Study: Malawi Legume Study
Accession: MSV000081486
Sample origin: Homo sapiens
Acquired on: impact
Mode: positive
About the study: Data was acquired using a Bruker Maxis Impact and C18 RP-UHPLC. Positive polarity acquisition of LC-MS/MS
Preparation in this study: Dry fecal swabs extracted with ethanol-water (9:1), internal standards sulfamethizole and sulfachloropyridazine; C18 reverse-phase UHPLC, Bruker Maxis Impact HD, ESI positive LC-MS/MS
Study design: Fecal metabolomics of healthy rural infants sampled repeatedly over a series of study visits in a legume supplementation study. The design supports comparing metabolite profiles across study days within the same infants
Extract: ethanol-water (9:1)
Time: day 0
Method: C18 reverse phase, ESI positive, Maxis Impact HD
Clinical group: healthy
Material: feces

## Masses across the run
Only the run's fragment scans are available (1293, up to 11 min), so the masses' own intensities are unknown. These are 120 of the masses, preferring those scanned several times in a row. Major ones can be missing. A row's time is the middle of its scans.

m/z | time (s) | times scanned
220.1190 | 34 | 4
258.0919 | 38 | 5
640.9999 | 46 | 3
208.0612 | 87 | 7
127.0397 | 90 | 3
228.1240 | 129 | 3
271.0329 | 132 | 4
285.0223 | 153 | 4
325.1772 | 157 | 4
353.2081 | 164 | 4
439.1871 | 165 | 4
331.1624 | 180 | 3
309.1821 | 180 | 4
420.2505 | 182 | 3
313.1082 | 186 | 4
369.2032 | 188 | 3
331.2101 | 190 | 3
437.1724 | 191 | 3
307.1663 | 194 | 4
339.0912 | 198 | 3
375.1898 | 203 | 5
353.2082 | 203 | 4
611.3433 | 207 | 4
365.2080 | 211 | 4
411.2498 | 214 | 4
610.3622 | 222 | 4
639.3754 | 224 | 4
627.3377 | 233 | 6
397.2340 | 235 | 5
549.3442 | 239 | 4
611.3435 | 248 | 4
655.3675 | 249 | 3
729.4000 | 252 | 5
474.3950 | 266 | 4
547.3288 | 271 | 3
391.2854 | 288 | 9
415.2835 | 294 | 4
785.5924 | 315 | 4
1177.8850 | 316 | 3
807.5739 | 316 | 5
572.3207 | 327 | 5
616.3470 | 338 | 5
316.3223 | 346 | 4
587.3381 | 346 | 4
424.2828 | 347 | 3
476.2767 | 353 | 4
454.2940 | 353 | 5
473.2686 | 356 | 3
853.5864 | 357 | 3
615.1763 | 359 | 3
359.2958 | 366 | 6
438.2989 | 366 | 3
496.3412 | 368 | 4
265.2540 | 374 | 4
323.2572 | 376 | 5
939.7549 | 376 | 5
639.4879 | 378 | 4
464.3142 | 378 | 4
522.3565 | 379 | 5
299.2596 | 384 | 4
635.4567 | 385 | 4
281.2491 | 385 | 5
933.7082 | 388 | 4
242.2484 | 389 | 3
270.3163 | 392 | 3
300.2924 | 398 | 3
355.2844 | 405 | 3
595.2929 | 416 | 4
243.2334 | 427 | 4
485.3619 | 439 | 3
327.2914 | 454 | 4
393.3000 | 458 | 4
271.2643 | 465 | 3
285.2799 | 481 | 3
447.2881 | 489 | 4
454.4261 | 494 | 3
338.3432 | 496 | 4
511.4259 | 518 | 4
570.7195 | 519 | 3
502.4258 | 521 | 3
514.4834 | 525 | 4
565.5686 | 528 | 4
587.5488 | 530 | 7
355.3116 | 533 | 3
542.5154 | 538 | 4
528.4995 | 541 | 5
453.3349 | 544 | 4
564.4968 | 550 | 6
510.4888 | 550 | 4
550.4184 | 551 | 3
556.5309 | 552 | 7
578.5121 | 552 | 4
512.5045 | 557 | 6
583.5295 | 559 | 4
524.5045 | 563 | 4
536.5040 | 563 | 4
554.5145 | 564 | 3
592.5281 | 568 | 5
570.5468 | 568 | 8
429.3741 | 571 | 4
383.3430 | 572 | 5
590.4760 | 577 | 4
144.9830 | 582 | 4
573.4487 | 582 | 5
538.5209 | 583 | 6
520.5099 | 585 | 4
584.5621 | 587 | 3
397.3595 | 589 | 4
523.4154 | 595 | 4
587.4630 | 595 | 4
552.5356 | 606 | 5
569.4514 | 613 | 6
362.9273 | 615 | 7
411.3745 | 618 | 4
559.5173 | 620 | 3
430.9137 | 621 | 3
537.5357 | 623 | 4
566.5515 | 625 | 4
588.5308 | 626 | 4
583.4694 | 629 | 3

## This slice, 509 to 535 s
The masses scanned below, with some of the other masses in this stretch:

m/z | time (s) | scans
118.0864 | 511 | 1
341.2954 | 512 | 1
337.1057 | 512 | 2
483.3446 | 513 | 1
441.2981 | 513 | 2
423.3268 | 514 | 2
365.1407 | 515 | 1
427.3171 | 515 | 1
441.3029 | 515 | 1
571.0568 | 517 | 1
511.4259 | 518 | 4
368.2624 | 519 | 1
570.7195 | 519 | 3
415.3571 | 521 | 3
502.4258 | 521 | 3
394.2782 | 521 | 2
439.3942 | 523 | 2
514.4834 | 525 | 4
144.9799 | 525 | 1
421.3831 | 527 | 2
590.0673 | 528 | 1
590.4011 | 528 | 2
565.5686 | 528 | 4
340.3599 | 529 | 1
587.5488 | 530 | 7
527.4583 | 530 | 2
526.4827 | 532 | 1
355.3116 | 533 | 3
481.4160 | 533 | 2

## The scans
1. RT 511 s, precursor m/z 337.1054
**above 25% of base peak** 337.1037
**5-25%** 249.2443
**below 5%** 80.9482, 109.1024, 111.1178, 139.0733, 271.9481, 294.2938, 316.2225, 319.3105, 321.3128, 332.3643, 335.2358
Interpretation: Tentative composition C18H18NaO5+. This scan alone may not settle the call.

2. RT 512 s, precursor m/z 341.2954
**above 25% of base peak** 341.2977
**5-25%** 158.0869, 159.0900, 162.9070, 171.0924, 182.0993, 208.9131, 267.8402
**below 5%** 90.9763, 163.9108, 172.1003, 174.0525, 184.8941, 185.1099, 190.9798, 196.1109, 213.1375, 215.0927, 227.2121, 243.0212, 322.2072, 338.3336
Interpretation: Tentative composition C23H37N2+.

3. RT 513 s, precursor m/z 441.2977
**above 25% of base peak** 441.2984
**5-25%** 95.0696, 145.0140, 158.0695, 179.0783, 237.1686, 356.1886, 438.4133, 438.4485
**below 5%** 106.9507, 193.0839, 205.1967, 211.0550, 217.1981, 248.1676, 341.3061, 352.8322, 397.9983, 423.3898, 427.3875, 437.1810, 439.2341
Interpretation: Composition C26H42NaO4+; not identified further. Another ion of the same compound would help confirm this.

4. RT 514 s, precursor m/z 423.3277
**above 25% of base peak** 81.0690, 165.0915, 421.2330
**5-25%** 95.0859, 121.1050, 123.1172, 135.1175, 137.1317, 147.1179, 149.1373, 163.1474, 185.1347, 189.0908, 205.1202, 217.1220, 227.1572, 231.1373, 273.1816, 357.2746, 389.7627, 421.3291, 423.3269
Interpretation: Tentative composition C29H43O2+. Confidence 0.86. Likely class: Prenol lipids.
Peak assignments: 81.0690 C6H9+; 95.0859 C7H11+; 123.1172 C9H15+; 135.1175 C10H15+; 137.1317 C10H17+; 147.1179 C11H15+; 163.1474 C12H19+; 165.0915 C10H13O2+; 189.0908 C12H13O2+; 217.1220 C14H17O2+; 231.1373 C15H19O2+ (C14H24 lost); 423.3269 precursor

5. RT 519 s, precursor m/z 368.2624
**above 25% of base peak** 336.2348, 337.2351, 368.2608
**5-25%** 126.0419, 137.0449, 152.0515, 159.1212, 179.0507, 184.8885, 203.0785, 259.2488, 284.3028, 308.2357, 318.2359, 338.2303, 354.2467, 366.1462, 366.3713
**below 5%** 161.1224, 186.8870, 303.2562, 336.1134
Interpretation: Tentative formulas, best first: C21H38NO2S+, score 0.13.

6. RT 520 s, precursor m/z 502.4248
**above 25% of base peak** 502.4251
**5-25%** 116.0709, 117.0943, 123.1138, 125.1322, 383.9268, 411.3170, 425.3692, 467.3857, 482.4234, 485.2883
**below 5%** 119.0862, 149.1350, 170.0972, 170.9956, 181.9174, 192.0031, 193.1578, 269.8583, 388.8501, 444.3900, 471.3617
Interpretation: Tentative composition C32H56NO3+. This scan alone may not settle the call.

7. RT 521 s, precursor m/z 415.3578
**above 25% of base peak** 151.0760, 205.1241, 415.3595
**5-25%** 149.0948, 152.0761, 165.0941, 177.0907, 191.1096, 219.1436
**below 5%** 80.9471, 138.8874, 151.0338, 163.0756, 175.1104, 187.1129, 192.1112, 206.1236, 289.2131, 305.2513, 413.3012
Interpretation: Tentative composition C28H47O2+. This scan alone may not settle the call. Confidence 0.82.
Peak assignments: 151.0760 C9H11O2+; 177.0907 C11H13O2+; 205.1241 C13H17O2+; 415.3595 precursor
Ranked candidates for C28H46O2 [M+H]+: CC(C)=CCCC(C)CCCC(C)CCCC1(C)CCc2cc(O)c(C)c(C)c2O1: 0.10; CC(C)=CCCC(C)CCCC(C)CCCC1(C)CCc2c(C)c(O)cc(C)c2O1: 0.09; CC(=CCCC(C)CCCC1(C)CCc2c(C)c(O)cc(C)c2O1)CCCC(C)C: 0.09; CC(=CCCC(C)CCCC1(C)CCc2cc(O)c(C)c(C)c2O1)CCCC(C)C: 0.07; CC(=CCCC1(C)CCc2cc(O)c(C)c(C)c2O1)CCCC(C)CCCC(C)C: 0.07; none of these: 0.58

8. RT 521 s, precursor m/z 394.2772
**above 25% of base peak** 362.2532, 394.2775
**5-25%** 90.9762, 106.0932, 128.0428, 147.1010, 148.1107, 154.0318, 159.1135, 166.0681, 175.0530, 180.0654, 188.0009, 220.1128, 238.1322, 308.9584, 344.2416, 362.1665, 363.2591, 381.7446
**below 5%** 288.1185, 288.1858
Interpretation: Tentative composition C21H41NNaO2S+. Another ion of the same compound would help confirm this.

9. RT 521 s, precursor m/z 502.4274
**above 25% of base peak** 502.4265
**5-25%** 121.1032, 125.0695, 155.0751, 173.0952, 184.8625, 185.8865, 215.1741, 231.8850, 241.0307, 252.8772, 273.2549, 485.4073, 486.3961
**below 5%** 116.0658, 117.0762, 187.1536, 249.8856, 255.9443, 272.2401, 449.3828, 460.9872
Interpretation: Tentative composition C32H56NO3+. This scan alone may not settle the call.

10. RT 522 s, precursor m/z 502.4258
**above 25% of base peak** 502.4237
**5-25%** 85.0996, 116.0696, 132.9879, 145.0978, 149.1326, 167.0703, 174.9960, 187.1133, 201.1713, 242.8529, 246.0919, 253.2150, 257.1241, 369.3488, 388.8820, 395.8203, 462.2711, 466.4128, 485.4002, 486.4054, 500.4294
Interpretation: Tentative composition C32H56NO3+. This scan alone may not settle the call.

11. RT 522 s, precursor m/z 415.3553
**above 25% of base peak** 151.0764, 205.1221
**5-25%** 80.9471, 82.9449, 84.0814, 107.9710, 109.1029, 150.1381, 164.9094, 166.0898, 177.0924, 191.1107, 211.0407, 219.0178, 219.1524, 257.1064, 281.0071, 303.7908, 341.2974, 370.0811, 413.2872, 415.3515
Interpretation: Tentative composition C28H47O2+. This scan alone may not settle the call. Confidence 0.82.
Peak assignments: 151.0764 C9H11O2+; 177.0924 C11H13O2+; 205.1221 C13H17O2+
Ranked candidates for C28H46O2 [M+H]+: CC(C)=CCCC(C)CCCC(C)CCCC1(C)CCc2cc(O)c(C)c(C)c2O1: 0.10; CC(C)=CCCC(C)CCCC(C)CCCC1(C)CCc2c(C)c(O)cc(C)c2O1: 0.09; CC(=CCCC(C)CCCC1(C)CCc2c(C)c(O)cc(C)c2O1)CCCC(C)C: 0.09; CC(=CCCC(C)CCCC1(C)CCc2cc(O)c(C)c(C)c2O1)CCCC(C)C: 0.07; CC(=CCCC1(C)CCc2cc(O)c(C)c(C)c2O1)CCCC(C)CCCC(C)C: 0.07; none of these: 0.58

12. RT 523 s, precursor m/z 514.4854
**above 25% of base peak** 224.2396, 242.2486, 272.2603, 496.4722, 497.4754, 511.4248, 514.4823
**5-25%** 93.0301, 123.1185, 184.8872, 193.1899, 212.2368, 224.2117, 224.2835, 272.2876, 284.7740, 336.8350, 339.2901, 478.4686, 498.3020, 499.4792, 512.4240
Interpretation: Likely the lipid Cer 31:0;O3 (C31H63NO4, [M+H]+). Confidence 0.75.
Peak assignments: 123.1185 C9H15+; 212.2368 C14H30N+; 224.2396 C15H30N+; 242.2486 C15H32NO+; 272.2603 C16H34NO2+; 496.4722 C31H62NO3+ (H2O lost); 514.4823 precursor

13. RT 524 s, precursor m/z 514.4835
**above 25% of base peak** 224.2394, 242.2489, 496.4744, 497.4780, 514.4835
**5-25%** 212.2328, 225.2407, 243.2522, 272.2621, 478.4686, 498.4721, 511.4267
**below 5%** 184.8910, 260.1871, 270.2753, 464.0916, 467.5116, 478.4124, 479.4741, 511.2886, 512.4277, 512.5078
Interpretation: Tentatively the lipid Cer 31:0;O3 (C31H63NO4, [M+H]+). Confidence 0.64.
Peak assignments: 224.2394 C15H30N+; 242.2489 C15H32NO+; 260.1871 C13H26NO4+; 496.4744 C31H62NO3+ (H2O lost); 514.4835 precursor

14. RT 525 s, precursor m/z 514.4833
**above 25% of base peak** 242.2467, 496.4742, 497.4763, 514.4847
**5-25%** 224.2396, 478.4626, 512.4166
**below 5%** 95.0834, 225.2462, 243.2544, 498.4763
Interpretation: Tentatively the lipid Cer 31:0;O3 (C31H63NO4, [M+H]+). Confidence 0.64.
Peak assignments: 224.2396 C15H30N+; 242.2467 C15H32NO+; 478.4626 C31H60NO2+ (2 H2O lost); 496.4742 C31H62NO3+ (H2O lost); 514.4847 precursor

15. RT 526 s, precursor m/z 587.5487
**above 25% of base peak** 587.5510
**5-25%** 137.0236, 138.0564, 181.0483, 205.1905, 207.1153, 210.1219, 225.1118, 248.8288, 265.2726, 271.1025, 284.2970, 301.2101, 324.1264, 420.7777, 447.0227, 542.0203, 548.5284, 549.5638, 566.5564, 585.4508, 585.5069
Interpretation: Tentative composition C36H72N2NaO2+. Another ion of the same compound would help confirm this.

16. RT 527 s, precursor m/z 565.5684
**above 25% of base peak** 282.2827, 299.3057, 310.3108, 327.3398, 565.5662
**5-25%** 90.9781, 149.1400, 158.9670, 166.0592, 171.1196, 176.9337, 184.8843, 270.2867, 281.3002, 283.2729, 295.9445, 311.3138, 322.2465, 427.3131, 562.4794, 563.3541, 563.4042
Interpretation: Tentative composition C36H73N2O2+.

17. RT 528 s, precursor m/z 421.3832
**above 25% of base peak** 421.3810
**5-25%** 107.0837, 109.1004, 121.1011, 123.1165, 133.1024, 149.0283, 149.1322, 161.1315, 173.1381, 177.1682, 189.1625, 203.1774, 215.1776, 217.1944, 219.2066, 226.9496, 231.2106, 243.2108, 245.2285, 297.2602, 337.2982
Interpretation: Tentative composition C31H49+.

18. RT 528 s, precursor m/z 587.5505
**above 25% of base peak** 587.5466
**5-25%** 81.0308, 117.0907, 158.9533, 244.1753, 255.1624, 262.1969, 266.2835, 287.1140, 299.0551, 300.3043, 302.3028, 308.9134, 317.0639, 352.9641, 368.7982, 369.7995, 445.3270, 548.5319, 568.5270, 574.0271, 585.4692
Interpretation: Tentative composition C36H72N2NaO2+. Another ion of the same compound would help confirm this.

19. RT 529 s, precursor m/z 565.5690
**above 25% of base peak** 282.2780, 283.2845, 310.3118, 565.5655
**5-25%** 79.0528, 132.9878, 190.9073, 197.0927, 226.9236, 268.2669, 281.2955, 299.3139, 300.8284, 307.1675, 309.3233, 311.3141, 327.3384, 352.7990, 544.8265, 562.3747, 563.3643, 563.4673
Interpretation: Tentatively N-[2-(hexadecanoylamino)ethyl]octadecanamide, CCCCCCCCCCCCCCCCCC(=O)NCCNC(=O)CCCCCCCCCCCCCCC or a related isomer (C36H72N2O2, [M+H]+). This scan alone may not settle the call. Confidence 0.69.
Peak assignments: 281.2955 C18H37N2+; 282.2780 C18H36NO+; 310.3118 C20H40NO+; 327.3384 C20H43N2O+; 565.5655 precursor

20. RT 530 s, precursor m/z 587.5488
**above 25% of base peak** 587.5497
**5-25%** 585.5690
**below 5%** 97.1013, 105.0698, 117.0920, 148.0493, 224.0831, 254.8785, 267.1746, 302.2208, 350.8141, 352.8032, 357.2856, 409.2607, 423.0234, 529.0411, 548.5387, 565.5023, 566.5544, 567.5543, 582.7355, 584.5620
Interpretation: Comes out with scan 19, and together they fit one molecule, C36H72N2O2, as [M+H]+ there and [M+Na]+ here. That would make the ion C36H72N2NaO2+.

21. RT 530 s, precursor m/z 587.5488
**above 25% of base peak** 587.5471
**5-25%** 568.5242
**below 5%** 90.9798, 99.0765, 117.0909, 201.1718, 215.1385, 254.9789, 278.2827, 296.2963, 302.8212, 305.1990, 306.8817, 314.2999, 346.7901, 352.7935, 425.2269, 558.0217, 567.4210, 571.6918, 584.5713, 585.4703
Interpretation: Elutes with scan 19, and the two masses fit one molecule, C36H72N2O2, as [M+H]+ there and [M+Na]+ here. So this ion is probably C36H72N2NaO2+.

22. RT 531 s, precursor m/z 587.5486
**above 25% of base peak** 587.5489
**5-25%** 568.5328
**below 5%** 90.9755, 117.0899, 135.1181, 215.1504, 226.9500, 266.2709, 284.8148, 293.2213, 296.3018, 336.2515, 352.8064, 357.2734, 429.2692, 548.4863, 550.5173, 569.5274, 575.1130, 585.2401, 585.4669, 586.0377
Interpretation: Comes out with scan 19, and together they fit one molecule, C36H72N2O2, as [M+H]+ there and [M+Na]+ here. So this ion is probably C36H72N2NaO2+.

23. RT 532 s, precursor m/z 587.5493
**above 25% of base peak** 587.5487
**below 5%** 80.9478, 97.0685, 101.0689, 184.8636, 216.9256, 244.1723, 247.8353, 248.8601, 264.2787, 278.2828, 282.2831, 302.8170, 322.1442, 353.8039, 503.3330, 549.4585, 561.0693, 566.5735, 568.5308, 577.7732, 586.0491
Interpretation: Appears at about the same time as scan 19, and together they fit one molecule, C36H72N2O2, as [M+H]+ there and [M+Na]+ here. So this ion is probably C36H72N2NaO2+.

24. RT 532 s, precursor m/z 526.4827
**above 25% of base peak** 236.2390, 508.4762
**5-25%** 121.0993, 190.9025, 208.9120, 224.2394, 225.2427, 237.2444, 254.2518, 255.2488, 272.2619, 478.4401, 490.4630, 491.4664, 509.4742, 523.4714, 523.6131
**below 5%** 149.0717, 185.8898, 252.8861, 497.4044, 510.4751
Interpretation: Composition C32H64NO4+; not identified further. Confidence 1.00.
Peak assignments: 224.2394 C15H30N+; 236.2390 C16H30N+; 490.4630 C32H60NO2+ (2 H2O lost); 508.4762 C32H62NO3+ (H2O lost)

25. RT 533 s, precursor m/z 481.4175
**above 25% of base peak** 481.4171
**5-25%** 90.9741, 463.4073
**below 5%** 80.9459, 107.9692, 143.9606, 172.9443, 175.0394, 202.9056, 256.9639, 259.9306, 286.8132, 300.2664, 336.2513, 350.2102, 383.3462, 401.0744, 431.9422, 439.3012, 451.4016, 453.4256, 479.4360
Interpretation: Mass differences fit H2O to 463.4073, CO to 453.4256.

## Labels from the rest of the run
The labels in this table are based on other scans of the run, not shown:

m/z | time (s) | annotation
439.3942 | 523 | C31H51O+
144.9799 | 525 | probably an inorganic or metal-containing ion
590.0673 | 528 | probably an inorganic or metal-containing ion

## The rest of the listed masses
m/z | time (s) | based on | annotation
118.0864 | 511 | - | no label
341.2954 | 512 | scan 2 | tentatively C23H37N2+
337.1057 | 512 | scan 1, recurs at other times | tentatively C18H18NaO5+ (perhaps background, or a peak's tail)
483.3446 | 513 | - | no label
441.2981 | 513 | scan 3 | probably C26H42NaO4+
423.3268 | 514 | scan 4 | tentatively C29H43O2+
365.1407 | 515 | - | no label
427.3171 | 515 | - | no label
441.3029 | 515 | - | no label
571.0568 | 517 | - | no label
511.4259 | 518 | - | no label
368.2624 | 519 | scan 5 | no label
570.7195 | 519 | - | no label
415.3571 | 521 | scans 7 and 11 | tentatively C28H47O2+
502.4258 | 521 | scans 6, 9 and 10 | tentatively C32H56NO3+
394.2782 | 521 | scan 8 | tentatively C21H41NNaO2S+
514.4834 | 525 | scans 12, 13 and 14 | likely Cer 31:0;O3, C31H63NO4 [M+H]+
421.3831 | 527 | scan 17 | tentatively C31H49+
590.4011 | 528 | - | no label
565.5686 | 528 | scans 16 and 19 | tentatively N-[2-(hexadecanoylamino)ethyl]octadecanamide or an isomer, C36H72N2O2 [M+H]+, usually a lab contaminant
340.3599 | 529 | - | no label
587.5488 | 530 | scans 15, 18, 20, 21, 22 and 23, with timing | probably [M+Na]+ of the molecule that gives 565.5686 (tentatively N-[2-(hexadecanoylamino)ethyl]octadecanamide or an isomer), usually a lab contaminant
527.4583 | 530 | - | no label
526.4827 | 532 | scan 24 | C32H64NO4+
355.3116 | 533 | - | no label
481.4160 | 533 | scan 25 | no label

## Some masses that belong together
- At 528 s, 2 masses probably come from one molecule, tentatively N-[2-(hexadecanoylamino)ethyl]octadecanamide or an isomer (C36H72N2O2), usually a lab contaminant: 565.5686 [M+H]+ and 587.5488 [M+Na]+.